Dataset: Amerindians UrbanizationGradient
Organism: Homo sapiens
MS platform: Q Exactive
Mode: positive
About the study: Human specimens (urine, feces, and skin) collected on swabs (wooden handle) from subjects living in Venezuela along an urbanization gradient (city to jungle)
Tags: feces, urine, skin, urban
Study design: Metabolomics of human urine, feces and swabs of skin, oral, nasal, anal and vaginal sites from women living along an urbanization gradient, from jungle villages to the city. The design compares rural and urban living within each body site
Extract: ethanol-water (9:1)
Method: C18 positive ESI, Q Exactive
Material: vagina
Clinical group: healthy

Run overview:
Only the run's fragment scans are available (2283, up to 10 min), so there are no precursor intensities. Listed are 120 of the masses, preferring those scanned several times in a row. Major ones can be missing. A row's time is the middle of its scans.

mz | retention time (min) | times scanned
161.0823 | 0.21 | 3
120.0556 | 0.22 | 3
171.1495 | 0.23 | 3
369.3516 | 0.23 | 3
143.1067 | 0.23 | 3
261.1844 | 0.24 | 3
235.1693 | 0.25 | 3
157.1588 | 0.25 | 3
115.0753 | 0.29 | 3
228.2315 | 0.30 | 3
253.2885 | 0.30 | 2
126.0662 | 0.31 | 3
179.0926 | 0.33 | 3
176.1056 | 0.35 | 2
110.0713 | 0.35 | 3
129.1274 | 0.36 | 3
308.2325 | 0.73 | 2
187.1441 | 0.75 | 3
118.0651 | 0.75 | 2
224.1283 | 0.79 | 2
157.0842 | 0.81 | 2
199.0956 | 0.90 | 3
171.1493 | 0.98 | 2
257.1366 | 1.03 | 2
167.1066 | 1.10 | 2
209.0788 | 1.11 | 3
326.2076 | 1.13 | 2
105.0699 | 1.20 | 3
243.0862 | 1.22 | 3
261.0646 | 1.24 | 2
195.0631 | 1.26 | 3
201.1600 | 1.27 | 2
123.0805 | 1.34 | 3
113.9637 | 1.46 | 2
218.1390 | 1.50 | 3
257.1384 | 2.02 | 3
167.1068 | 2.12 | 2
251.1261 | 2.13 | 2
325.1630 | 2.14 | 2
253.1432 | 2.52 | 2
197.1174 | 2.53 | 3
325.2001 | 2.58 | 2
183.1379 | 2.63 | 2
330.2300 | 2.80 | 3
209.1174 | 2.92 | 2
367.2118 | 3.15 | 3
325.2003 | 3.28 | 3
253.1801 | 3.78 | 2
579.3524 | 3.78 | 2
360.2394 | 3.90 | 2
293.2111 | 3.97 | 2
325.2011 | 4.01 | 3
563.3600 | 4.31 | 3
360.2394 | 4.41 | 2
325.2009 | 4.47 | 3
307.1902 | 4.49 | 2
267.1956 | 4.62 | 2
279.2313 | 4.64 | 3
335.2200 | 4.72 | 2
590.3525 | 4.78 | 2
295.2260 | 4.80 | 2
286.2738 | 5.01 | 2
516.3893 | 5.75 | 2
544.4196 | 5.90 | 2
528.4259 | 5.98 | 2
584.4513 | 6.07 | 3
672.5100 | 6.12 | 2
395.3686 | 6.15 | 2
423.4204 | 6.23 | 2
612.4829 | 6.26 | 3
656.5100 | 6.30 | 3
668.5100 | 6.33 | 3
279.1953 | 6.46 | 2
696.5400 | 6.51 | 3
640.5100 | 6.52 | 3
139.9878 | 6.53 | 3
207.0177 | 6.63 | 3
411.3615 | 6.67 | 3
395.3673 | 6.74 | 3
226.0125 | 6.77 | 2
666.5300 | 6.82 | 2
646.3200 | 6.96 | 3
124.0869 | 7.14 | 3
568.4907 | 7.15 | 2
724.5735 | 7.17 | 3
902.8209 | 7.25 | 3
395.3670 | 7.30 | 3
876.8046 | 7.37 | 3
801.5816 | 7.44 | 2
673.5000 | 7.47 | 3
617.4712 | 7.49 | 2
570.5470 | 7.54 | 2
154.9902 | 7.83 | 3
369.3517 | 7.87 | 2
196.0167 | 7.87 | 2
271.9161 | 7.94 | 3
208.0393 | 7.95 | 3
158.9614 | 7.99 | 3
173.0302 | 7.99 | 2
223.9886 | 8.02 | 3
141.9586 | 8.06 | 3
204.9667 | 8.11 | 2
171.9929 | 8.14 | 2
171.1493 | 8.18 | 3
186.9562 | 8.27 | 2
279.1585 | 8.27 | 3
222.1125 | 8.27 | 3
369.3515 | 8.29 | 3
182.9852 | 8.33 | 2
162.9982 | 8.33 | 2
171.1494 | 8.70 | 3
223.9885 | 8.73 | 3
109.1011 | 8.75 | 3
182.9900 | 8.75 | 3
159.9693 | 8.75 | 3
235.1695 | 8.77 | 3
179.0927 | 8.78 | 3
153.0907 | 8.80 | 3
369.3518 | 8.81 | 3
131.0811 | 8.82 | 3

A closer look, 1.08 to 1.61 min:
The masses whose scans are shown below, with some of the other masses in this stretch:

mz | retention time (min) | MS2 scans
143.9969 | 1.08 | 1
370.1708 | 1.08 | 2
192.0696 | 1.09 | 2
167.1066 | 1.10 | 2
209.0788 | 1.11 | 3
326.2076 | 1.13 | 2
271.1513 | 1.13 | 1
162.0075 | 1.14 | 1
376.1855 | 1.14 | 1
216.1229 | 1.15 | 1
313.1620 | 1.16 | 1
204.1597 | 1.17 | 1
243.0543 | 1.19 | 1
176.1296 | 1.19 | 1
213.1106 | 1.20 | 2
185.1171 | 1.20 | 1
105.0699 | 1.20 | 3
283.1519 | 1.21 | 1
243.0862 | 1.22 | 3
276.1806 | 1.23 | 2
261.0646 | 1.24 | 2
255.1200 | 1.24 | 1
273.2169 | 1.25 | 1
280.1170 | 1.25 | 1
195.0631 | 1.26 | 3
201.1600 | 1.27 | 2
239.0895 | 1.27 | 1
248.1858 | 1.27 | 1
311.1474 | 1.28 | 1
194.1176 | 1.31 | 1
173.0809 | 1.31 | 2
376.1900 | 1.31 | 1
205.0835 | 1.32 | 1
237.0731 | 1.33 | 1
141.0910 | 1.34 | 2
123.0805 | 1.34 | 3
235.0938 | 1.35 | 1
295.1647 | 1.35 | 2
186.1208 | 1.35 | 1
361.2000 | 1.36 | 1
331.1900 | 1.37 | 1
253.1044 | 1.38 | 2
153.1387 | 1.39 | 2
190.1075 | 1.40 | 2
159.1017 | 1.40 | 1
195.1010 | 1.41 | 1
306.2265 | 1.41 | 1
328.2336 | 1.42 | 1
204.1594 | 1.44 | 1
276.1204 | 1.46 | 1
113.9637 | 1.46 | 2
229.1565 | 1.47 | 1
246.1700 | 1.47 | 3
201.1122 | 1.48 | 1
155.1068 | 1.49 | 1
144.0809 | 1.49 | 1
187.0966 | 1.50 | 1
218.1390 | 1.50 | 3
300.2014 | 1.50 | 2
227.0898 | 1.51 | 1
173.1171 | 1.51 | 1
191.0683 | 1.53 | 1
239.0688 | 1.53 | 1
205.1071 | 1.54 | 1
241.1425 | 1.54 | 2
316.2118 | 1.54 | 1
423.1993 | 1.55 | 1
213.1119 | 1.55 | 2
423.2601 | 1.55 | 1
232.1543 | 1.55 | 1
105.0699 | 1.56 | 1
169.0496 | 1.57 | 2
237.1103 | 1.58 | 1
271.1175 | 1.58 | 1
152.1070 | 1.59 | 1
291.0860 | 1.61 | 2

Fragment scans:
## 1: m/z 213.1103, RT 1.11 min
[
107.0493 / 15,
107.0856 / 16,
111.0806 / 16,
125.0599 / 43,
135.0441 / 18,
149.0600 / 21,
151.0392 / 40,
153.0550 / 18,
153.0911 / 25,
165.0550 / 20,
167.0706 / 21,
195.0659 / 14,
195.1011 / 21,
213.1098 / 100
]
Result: Precursor loses H2O to 195.1011. By mass alone: 153.0550 C8H9O3+, 125.0599 C7H9O2+, 107.0856 C8H11+, 107.0493 C7H7O+.

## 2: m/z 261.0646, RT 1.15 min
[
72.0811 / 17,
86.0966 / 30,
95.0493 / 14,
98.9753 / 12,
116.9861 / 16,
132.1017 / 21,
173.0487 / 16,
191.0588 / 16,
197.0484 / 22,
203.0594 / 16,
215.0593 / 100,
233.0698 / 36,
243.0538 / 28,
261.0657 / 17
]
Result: Likely metal adduct ion. (p = 0.63)

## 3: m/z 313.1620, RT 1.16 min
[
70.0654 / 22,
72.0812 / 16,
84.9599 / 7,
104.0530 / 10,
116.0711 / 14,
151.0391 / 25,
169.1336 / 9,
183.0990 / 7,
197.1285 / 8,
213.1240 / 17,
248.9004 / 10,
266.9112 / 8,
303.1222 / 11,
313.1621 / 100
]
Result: By mass alone: 116.0711 C5H10NO2+, 72.0812 C4H10N+, 70.0654 C4H8N+.

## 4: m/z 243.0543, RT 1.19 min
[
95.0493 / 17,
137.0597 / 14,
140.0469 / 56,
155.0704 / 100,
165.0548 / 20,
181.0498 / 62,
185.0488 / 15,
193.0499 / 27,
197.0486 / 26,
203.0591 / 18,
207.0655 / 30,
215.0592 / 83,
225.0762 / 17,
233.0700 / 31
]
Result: Precursor loses CO to 215.0592, CH2O2 to 197.0486. By mass alone: 155.0704 C8H11O3+, 95.0493 C6H7O+. Candidate ion formulas, none certain: C10H12ClN2O3+ 0.09.

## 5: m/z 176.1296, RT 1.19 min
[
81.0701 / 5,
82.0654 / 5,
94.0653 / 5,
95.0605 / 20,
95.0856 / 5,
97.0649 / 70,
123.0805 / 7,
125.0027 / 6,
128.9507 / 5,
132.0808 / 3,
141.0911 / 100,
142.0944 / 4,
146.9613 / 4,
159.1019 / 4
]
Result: Not annotated.

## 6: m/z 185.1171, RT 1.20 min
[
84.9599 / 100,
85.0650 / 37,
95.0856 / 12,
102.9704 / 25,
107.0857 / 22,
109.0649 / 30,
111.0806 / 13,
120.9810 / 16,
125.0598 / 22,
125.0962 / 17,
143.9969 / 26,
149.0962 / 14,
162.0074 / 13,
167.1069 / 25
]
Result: Ion C10H17O3+, likely [M+H]+ of C10H16O3; structure open. (p = 0.85).
Annotated peaks: 85.0650 C5H9O+ | 95.0856 C7H11+ (C3H6O3 lost) | 107.0857 C8H11+ (C2H6O3 lost) | 109.0649 C7H9O+ (C3H8O2 lost) | 111.0806 C7H11O+ (C3H6O2 lost) | 125.0598 C7H9O2+ (C3H8O lost) | 149.0962 C10H13O+ (2 H2O lost) | 167.1069 C10H15O2+ (H2O lost)

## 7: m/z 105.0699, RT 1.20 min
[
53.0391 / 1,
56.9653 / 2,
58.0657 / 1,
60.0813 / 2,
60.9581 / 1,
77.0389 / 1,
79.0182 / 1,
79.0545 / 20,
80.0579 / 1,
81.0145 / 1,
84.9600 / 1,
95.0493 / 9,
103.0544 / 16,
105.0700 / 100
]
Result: Ion formula C8H9+; adduct and structure open. This scan alone may not settle the call.

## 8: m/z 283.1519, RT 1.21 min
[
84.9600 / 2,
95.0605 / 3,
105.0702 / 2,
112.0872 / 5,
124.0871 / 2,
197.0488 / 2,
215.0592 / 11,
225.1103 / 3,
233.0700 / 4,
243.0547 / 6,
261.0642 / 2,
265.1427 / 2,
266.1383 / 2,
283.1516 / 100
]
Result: Tentative composition C13H24NaO5+. This scan alone may not settle the call.

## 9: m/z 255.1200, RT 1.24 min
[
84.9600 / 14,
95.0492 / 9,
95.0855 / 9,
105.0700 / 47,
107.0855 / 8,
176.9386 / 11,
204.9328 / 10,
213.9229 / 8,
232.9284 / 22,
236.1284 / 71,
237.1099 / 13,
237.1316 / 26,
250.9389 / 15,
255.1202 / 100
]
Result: Tentative composition C11H20NaO5+. Much of the strong signal is not assigned to this ion.

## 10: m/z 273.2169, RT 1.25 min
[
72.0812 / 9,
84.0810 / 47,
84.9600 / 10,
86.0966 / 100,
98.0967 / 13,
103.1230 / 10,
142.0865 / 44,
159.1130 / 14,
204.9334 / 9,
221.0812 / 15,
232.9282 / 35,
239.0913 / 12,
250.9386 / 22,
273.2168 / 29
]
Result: Tentative composition C14H29N2O3+. (p = 0.63).
Annotated peaks: 72.0812 C4H10N+ | 84.0810 C5H10N+ | 86.0966 C5H12N+ | 98.0967 C6H12N+ | 103.1230 C5H15N2+ | 142.0865 C7H12NO2+ | 159.1130 C7H15N2O2+ | 273.2168 C14H29N2O3+ precursor

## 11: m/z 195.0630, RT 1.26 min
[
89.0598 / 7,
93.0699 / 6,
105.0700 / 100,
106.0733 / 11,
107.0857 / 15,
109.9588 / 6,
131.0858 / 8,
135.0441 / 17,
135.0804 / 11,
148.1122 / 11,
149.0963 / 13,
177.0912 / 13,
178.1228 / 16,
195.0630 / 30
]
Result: Tentative composition C8H12NaO4+. This scan alone may not settle the call. (p = 0.77).
Annotated peaks: 89.0598 C4H9O2+ | 93.0699 C7H9+ | 135.0441 C8H7O2+ | 195.0630 C8H12NaO4+ precursor

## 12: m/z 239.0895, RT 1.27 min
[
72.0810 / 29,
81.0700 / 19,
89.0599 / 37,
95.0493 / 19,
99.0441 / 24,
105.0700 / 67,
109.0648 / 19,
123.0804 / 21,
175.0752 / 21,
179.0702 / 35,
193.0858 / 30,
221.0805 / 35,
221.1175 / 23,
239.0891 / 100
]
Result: By mass alone: 105.0700 C8H9+, 99.0441 C5H7O2+, 95.0493 C6H7O+, 89.0599 C4H9O2+, 81.0700 C6H9+, 72.0810 C4H10N+. Candidate ion formulas, none certain: C6H16N4O4P+ 0.30.

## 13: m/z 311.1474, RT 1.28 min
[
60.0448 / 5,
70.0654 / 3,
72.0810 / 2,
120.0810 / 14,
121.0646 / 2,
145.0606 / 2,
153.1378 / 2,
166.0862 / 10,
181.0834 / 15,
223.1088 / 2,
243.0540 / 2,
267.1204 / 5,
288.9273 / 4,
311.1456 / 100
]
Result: By mass alone: 145.0606 C5H9N2O3+, 120.0810 C8H10N+, 72.0810 C4H10N+, 70.0654 C4H8N+, 60.0448 C2H6NO+. Candidate ion formulas, none certain: C12H19N6O4+ 0.26.

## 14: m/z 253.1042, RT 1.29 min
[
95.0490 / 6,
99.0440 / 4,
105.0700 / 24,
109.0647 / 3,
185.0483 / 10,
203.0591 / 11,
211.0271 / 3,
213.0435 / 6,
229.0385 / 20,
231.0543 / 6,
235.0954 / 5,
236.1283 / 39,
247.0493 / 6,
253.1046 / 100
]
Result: Ion formula C11H18NaO5+; adduct and structure open. This scan alone may not settle the call.

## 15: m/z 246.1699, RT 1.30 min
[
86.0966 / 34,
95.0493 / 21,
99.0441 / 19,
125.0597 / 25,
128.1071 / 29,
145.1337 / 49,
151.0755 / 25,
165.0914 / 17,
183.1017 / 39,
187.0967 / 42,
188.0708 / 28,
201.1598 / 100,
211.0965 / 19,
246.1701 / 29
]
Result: Tentative composition C12H24NO4+. (p = 0.59).
Annotated peaks: 86.0966 C5H12N+ | 95.0493 C6H7O+ | 99.0441 C5H7O2+ | 125.0597 C7H9O2+ | 128.1071 C7H14NO+ | 151.0755 C9H11O2+ | 165.0914 C10H13O2+ | 183.1017 C10H15O3+ | 187.0967 C9H15O4+ (C3H9N lost) | 246.1701 C12H24NO4+ precursor

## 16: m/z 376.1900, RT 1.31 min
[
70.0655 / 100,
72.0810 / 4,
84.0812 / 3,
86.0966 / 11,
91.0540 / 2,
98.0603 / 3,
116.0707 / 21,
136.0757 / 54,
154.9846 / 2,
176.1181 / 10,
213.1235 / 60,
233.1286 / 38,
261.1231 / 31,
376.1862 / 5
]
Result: By mass alone: 116.0707 C5H10NO2+, 86.0966 C5H12N+, 70.0655 C4H8N+. Candidate ion formulas, none certain: C16H30N3O5S+ 0.48.

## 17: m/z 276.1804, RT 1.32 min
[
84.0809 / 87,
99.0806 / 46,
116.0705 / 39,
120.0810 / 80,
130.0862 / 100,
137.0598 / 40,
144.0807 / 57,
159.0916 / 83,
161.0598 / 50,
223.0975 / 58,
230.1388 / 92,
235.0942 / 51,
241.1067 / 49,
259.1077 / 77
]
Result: Tentatively the lipid CAR 6:0;O (C13H25NO5, [M+H]+). This scan alone may not settle the call. (p = 0.68).
Annotated peaks: 84.0809 C5H10N+ | 99.0806 C6H11O+ | 116.0705 C5H10NO2+ | 120.0810 C8H10N+ | 130.0862 C6H12NO2+ | 137.0598 C8H9O2+ | 144.0807 C10H10N+ | 230.1388 C11H20NO4+ (C2H6O lost)

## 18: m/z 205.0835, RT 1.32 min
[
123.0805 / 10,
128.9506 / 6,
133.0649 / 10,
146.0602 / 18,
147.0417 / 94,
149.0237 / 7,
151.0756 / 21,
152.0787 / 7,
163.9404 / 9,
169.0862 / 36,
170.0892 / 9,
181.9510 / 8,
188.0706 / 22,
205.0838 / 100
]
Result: Tentative composition C10H14NaO3+. (p = 0.78).
Annotated peaks: 133.0649 C9H9O+ | 147.0417 C7H8NaO2+ (C3H6O lost) | 151.0756 C9H11O2+ (CH3NaO lost) | 169.0862 C9H13O3+ (CHNa lost) | 205.0838 C10H14NaO3+ precursor

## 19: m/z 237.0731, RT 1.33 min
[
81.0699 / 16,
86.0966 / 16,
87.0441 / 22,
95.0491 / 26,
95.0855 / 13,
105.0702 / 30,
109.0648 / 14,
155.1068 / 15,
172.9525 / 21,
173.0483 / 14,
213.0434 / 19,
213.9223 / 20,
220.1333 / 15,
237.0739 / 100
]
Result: By mass alone: 105.0702 C8H9+, 95.0855 C7H11+, 87.0441 C4H7O2+, 86.0966 C5H12N+, 81.0699 C6H9+. Candidate ion formulas, none certain: C8H17N2O2S2+ 0.34.

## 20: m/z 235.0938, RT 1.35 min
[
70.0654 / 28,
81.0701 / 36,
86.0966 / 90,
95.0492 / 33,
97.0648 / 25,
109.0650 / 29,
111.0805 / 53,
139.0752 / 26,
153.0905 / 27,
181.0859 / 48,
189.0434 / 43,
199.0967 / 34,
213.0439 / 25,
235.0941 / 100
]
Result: By mass alone: 111.0805 C7H11O+, 109.0650 C7H9O+, 95.0492 C6H7O+, 86.0966 C5H12N+, 81.0701 C6H9+, 70.0654 C4H8N+.

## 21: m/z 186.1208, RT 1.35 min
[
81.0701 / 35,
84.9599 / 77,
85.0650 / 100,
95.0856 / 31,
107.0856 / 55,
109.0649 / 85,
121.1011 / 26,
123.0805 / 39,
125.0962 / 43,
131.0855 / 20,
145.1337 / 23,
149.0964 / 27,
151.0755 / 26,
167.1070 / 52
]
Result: Unknown.

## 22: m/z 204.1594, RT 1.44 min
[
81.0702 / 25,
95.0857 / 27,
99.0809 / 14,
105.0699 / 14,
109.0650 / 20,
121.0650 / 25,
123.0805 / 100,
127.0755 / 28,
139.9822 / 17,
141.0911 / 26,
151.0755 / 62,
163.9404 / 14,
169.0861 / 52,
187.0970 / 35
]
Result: Ion C10H22NO3+, likely [M+NH4]+ of C10H18O3; structure open. (p = 0.86).
Annotated peaks: 81.0702 C6H9+ | 95.0857 C7H11+ | 99.0809 C6H11O+ | 105.0699 C8H9+ | 109.0650 C7H9O+ | 127.0755 C7H11O2+ | 141.0911 C8H13O2+

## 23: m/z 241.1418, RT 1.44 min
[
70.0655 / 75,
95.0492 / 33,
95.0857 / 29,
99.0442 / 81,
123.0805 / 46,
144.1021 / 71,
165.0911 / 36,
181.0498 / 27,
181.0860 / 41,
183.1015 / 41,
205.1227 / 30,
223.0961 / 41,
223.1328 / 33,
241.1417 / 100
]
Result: By mass alone: 99.0442 C5H7O2+, 95.0857 C7H11+, 95.0492 C6H7O+, 70.0655 C4H8N+. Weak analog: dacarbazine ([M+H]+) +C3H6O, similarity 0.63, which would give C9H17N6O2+.

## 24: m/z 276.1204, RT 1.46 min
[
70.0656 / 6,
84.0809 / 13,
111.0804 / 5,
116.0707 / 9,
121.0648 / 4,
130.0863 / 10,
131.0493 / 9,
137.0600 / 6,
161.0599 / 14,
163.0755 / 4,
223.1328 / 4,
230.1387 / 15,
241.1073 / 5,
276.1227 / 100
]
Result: Tentative composition C15H18NO4+. (p = 0.69).
Annotated peaks: 70.0656 C4H8N+ | 84.0809 C5H10N+ | 111.0804 C7H11O+ | 116.0707 C5H10NO2+ | 121.0648 C8H9O+ | 130.0863 C6H12NO2+ | 131.0493 C9H7O+ | 137.0600 C8H9O2+ | 161.0599 C10H9O2+ | 163.0755 C10H11O2+ | 276.1227 C15H18NO4+ precursor

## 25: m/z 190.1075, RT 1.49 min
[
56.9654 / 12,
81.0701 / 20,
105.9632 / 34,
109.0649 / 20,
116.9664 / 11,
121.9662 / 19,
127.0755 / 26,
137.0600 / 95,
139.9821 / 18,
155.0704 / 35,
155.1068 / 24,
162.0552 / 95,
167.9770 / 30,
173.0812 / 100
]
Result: Ion C8H16NO4+, likely [M+NH4]+ of C8H12O4; structure open. (p = 0.88).
Annotated peaks: 81.0701 C6H9+ | 109.0649 C7H9O+ | 127.0755 C7H11O2+ (CH5NO2 lost) | 137.0600 C8H9O2+ (2 H2O + NH3 lost) | 155.0704 C8H11O3+ (H2O + NH3 lost) | 173.0812 C8H13O4+ (NH3 lost)

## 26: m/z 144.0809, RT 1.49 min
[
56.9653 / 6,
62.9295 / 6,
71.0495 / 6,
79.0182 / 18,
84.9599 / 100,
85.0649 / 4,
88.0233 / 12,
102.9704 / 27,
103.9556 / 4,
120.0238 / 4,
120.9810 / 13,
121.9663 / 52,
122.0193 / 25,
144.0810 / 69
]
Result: Tentative composition C10H10N+. This scan alone may not settle the call. Much of the strong signal is not assigned to this ion.

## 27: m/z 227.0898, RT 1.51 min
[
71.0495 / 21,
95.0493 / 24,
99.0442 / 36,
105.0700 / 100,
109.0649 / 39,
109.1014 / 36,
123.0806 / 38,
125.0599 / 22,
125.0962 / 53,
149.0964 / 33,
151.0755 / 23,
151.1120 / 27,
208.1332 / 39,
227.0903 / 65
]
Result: Ion C9H16NaO5+, likely [M+Na]+ of C9H16O5; structure open. Another ion of the same compound would help confirm this. (p = 0.79).
Annotated peaks: 71.0495 C4H7O+ | 95.0493 C6H7O+ | 99.0442 C5H7O2+ | 105.0700 C8H9+ | 109.0649 C7H9O+ | 109.1014 C8H13+ | 125.0599 C7H9O2+ | 151.0755 C9H11O2+ | 227.0903 C9H16NaO5+ precursor

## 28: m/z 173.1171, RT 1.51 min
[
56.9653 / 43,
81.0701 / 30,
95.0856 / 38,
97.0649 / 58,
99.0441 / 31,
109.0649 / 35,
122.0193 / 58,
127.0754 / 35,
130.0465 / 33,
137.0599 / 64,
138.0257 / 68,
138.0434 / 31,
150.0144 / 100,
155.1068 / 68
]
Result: Ion C9H17O3+, likely [M+H]+ of C9H16O3; structure open. Much of the strong signal is not assigned to this ion.

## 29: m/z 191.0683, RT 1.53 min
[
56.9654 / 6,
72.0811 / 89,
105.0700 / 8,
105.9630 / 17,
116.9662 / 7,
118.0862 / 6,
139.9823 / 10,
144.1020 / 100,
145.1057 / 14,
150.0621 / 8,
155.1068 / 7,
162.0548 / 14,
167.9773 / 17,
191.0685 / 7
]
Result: Tentative composition C9H12NaO3+. This scan alone may not settle the call. Much of the strong signal is not assigned to this ion.

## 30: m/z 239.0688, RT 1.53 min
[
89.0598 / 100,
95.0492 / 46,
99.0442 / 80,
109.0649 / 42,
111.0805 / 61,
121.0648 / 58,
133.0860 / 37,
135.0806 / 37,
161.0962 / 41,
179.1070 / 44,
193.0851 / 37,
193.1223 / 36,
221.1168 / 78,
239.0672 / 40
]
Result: By mass alone: 135.0806 C9H11O+, 111.0805 C7H11O+, 109.0649 C7H9O+, 99.0442 C5H7O2+, 95.0492 C6H7O+, 89.0598 C4H9O2+.

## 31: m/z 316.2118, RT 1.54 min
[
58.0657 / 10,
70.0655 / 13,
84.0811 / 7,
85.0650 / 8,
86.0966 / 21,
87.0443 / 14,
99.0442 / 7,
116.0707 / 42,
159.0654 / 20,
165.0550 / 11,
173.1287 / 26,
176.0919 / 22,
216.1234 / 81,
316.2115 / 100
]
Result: [M+H]+ of C16H29NO5; best candidate, uncertain: COC(=O)CCC(=O)OCCN1C(C)(C)CC(O)CC1(C)C. (p = 0.62).
Annotated peaks: 58.0657 C3H8N+ | 70.0655 C4H8N+ | 84.0811 C5H10N+ | 85.0650 C5H9O+ | 86.0966 C5H12N+ | 87.0443 C4H7O2+ | 99.0442 C5H7O2+ | 116.0707 C5H10NO2+ | 159.0654 C7H11O4+ | 165.0550 C9H9O3+ | 176.0919 C7H14NO4+ | 216.1234 C10H18NO4+ | 316.2115 C16H30NO5+ precursor
Possible structures for C16H29NO5 [M+H]+ (probability): COC(=O)CCC(=O)OCCN1C(C)(C)CC(O)CC1(C)C, p=0.62 | C=C(CC(=O)OC)OOCCN1C(C)(C)CC(O)CC1(C)C, p=0.07 | COC(=O)CCC(=O)OCCN1C(C)(C)CCC(O)C1(C)C, p=0.03 | none of these, p=0.28

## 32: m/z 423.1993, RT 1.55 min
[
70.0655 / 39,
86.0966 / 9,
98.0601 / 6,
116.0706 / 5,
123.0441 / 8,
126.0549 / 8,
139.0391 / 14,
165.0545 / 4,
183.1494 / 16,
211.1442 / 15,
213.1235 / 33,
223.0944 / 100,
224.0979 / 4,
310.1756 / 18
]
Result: By mass alone: 139.0391 C7H7O3+, 123.0441 C7H7O2+, 116.0706 C5H10NO2+, 98.0601 C5H8NO+, 86.0966 C5H12N+, 70.0655 C4H8N+.

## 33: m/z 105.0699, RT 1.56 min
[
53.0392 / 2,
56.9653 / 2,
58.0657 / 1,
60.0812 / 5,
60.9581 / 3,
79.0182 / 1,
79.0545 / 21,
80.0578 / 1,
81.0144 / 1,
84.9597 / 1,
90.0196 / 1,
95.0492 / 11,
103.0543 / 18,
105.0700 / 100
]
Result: Ion formula C8H9+; adduct and structure open. This scan alone may not settle the call.

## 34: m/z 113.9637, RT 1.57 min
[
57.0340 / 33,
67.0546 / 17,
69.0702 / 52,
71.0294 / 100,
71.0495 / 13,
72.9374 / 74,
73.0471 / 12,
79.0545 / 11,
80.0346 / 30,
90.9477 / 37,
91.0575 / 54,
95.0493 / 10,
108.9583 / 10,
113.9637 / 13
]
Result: Likely iron adduct ion: FeC2H4NO+. This scan alone may not settle the call. (p = 0.95)

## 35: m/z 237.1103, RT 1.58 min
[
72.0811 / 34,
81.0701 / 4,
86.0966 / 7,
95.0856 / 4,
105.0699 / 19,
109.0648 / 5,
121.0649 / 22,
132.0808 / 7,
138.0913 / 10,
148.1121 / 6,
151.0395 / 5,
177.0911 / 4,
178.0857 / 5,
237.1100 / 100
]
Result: By mass alone: 132.0808 C9H10N+, 121.0649 C8H9O+, 109.0648 C7H9O+, 105.0699 C8H9+, 95.0856 C7H11+, 86.0966 C5H12N+, 81.0701 C6H9+, 72.0811 C4H10N+.

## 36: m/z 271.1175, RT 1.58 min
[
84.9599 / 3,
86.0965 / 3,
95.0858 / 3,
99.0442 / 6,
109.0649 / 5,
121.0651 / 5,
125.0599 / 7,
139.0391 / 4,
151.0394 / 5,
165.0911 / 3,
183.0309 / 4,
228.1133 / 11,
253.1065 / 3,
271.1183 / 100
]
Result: Precursor loses H2O to 253.1065, C6H10O4 to 125.0599, C6H10O5 to 109.0649, C6H8O6 to 95.0858. By mass alone: 139.0391 C7H7O3+, 125.0599 C7H9O2+, 121.0651 C8H9O+, 109.0649 C7H9O+, 99.0442 C5H7O2+, 95.0858 C7H11+, 86.0965 C5H12N+.

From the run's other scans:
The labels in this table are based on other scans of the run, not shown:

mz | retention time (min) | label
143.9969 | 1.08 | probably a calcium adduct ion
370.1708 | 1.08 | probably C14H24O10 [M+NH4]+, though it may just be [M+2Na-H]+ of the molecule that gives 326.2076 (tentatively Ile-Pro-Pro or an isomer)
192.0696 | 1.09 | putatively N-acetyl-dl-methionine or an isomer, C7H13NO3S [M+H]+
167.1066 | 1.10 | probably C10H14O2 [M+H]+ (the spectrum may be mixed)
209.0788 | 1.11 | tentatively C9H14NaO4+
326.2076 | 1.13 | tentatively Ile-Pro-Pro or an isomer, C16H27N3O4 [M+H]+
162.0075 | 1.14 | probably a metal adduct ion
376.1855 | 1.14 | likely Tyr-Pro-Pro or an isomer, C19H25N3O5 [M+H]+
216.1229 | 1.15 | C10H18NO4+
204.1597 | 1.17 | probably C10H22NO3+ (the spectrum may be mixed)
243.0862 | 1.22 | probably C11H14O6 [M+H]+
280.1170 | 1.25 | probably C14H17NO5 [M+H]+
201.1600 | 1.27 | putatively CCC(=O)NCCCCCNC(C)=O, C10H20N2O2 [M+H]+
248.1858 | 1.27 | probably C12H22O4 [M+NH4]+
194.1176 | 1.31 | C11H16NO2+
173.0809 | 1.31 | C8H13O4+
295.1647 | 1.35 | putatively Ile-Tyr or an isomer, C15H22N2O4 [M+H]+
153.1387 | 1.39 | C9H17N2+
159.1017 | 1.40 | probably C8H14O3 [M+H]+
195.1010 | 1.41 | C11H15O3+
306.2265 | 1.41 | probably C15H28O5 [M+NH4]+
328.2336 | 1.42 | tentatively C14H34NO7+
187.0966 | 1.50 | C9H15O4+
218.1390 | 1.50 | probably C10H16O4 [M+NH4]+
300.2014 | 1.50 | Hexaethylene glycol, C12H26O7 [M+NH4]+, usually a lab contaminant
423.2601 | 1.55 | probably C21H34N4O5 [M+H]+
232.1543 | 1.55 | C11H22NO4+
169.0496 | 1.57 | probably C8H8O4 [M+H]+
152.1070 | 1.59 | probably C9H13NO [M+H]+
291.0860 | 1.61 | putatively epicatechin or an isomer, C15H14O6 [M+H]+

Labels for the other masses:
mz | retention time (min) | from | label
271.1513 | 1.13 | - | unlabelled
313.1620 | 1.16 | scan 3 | unlabelled
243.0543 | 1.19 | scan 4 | unlabelled
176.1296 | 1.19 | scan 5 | unlabelled
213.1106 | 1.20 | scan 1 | unlabelled
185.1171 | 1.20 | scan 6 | probably C10H16O3 [M+H]+
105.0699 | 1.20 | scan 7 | probably C8H9+
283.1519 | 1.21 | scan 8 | tentatively C13H24NaO5+
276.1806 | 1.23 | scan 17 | tentatively CAR 6:0;O, C13H25NO5 [M+H]+
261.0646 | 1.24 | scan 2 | probably a metal adduct ion
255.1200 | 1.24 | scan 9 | tentatively C11H20NaO5+ (the spectrum may be mixed)
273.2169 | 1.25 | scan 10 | tentatively C14H29N2O3+
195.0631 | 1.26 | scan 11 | tentatively C8H12NaO4+
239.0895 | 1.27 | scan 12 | unlabelled
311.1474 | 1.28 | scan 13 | unlabelled
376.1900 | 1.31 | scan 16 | unlabelled
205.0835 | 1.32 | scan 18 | tentatively C10H14NaO3+
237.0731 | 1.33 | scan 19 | unlabelled
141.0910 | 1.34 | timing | probably [M+H-H2O]+ of the molecule that gives 159.1017 (C8H14O3)
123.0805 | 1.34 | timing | probably [M+H-2H2O]+ of the molecule that gives 159.1017 (C8H14O3)
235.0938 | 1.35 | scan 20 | unlabelled
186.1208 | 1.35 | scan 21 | unlabelled
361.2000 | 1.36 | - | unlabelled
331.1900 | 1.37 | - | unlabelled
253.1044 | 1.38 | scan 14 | probably C11H18NaO5+
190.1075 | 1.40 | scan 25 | probably C8H12O4 [M+NH4]+
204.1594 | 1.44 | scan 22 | probably C10H18O3 [M+NH4]+
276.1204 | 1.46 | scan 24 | tentatively C15H18NO4+
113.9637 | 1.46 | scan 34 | probably an iron adduct ion
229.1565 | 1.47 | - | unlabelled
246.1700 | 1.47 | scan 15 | tentatively C12H24NO4+
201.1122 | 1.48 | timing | probably [M+H]+ of the molecule that gives 218.1390 (C10H16O4)
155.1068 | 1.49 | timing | probably [M+H-H2O]+ of the molecule that gives 173.1171 (C9H16O3)
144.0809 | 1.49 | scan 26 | tentatively C10H10N+ (the spectrum may be mixed)
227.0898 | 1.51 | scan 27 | probably C9H16O5 [M+Na]+
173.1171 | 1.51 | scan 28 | probably C9H16O3 [M+H]+ (the spectrum may be mixed)
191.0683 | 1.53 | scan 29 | tentatively C9H12NaO3+ (the spectrum may be mixed)
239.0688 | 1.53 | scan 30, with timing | probably [M+K]+ of the molecule that gives 218.1390 (C10H16O4)
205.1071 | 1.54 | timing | probably [M+H]+ of the molecule that gives 227.0898 (C9H16O5)
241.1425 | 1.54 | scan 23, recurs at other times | unlabelled (perhaps background, or a peak's tail)
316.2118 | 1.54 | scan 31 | tentatively COC(=O)CCC(=O)OCCN1C(C)(C)CC(O)CC1(C)C, C16H29NO5 [M+H]+, usually a lab contaminant
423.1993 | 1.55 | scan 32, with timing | probably [2M+Na]+ of the molecule that gives 218.1390 (C10H16O4)
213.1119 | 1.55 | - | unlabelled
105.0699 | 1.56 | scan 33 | probably C8H9+
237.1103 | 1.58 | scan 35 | unlabelled
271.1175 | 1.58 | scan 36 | unlabelled

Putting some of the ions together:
- At 1.40 min, 3 masses probably come from one molecule, C8H14O3: 159.1017 [M+H]+, 141.0910 [M+H-H2O]+ and 123.0805 [M+H-2H2O]+.
- At 1.50 min, 4 masses probably come from one molecule, C10H16O4: 218.1390 [M+NH4]+, 201.1122 [M+H]+, 239.0688 [M+K]+ and 423.1993 [2M+Na]+.
- At 1.51 min, 2 masses probably come from one molecule, C9H16O5: 227.0898 [M+Na]+ and 205.1071 [M+H]+.
- At 1.51 min, 2 masses probably come from one molecule, C9H16O3: 173.1171 [M+H]+ and 155.1068 [M+H-H2O]+.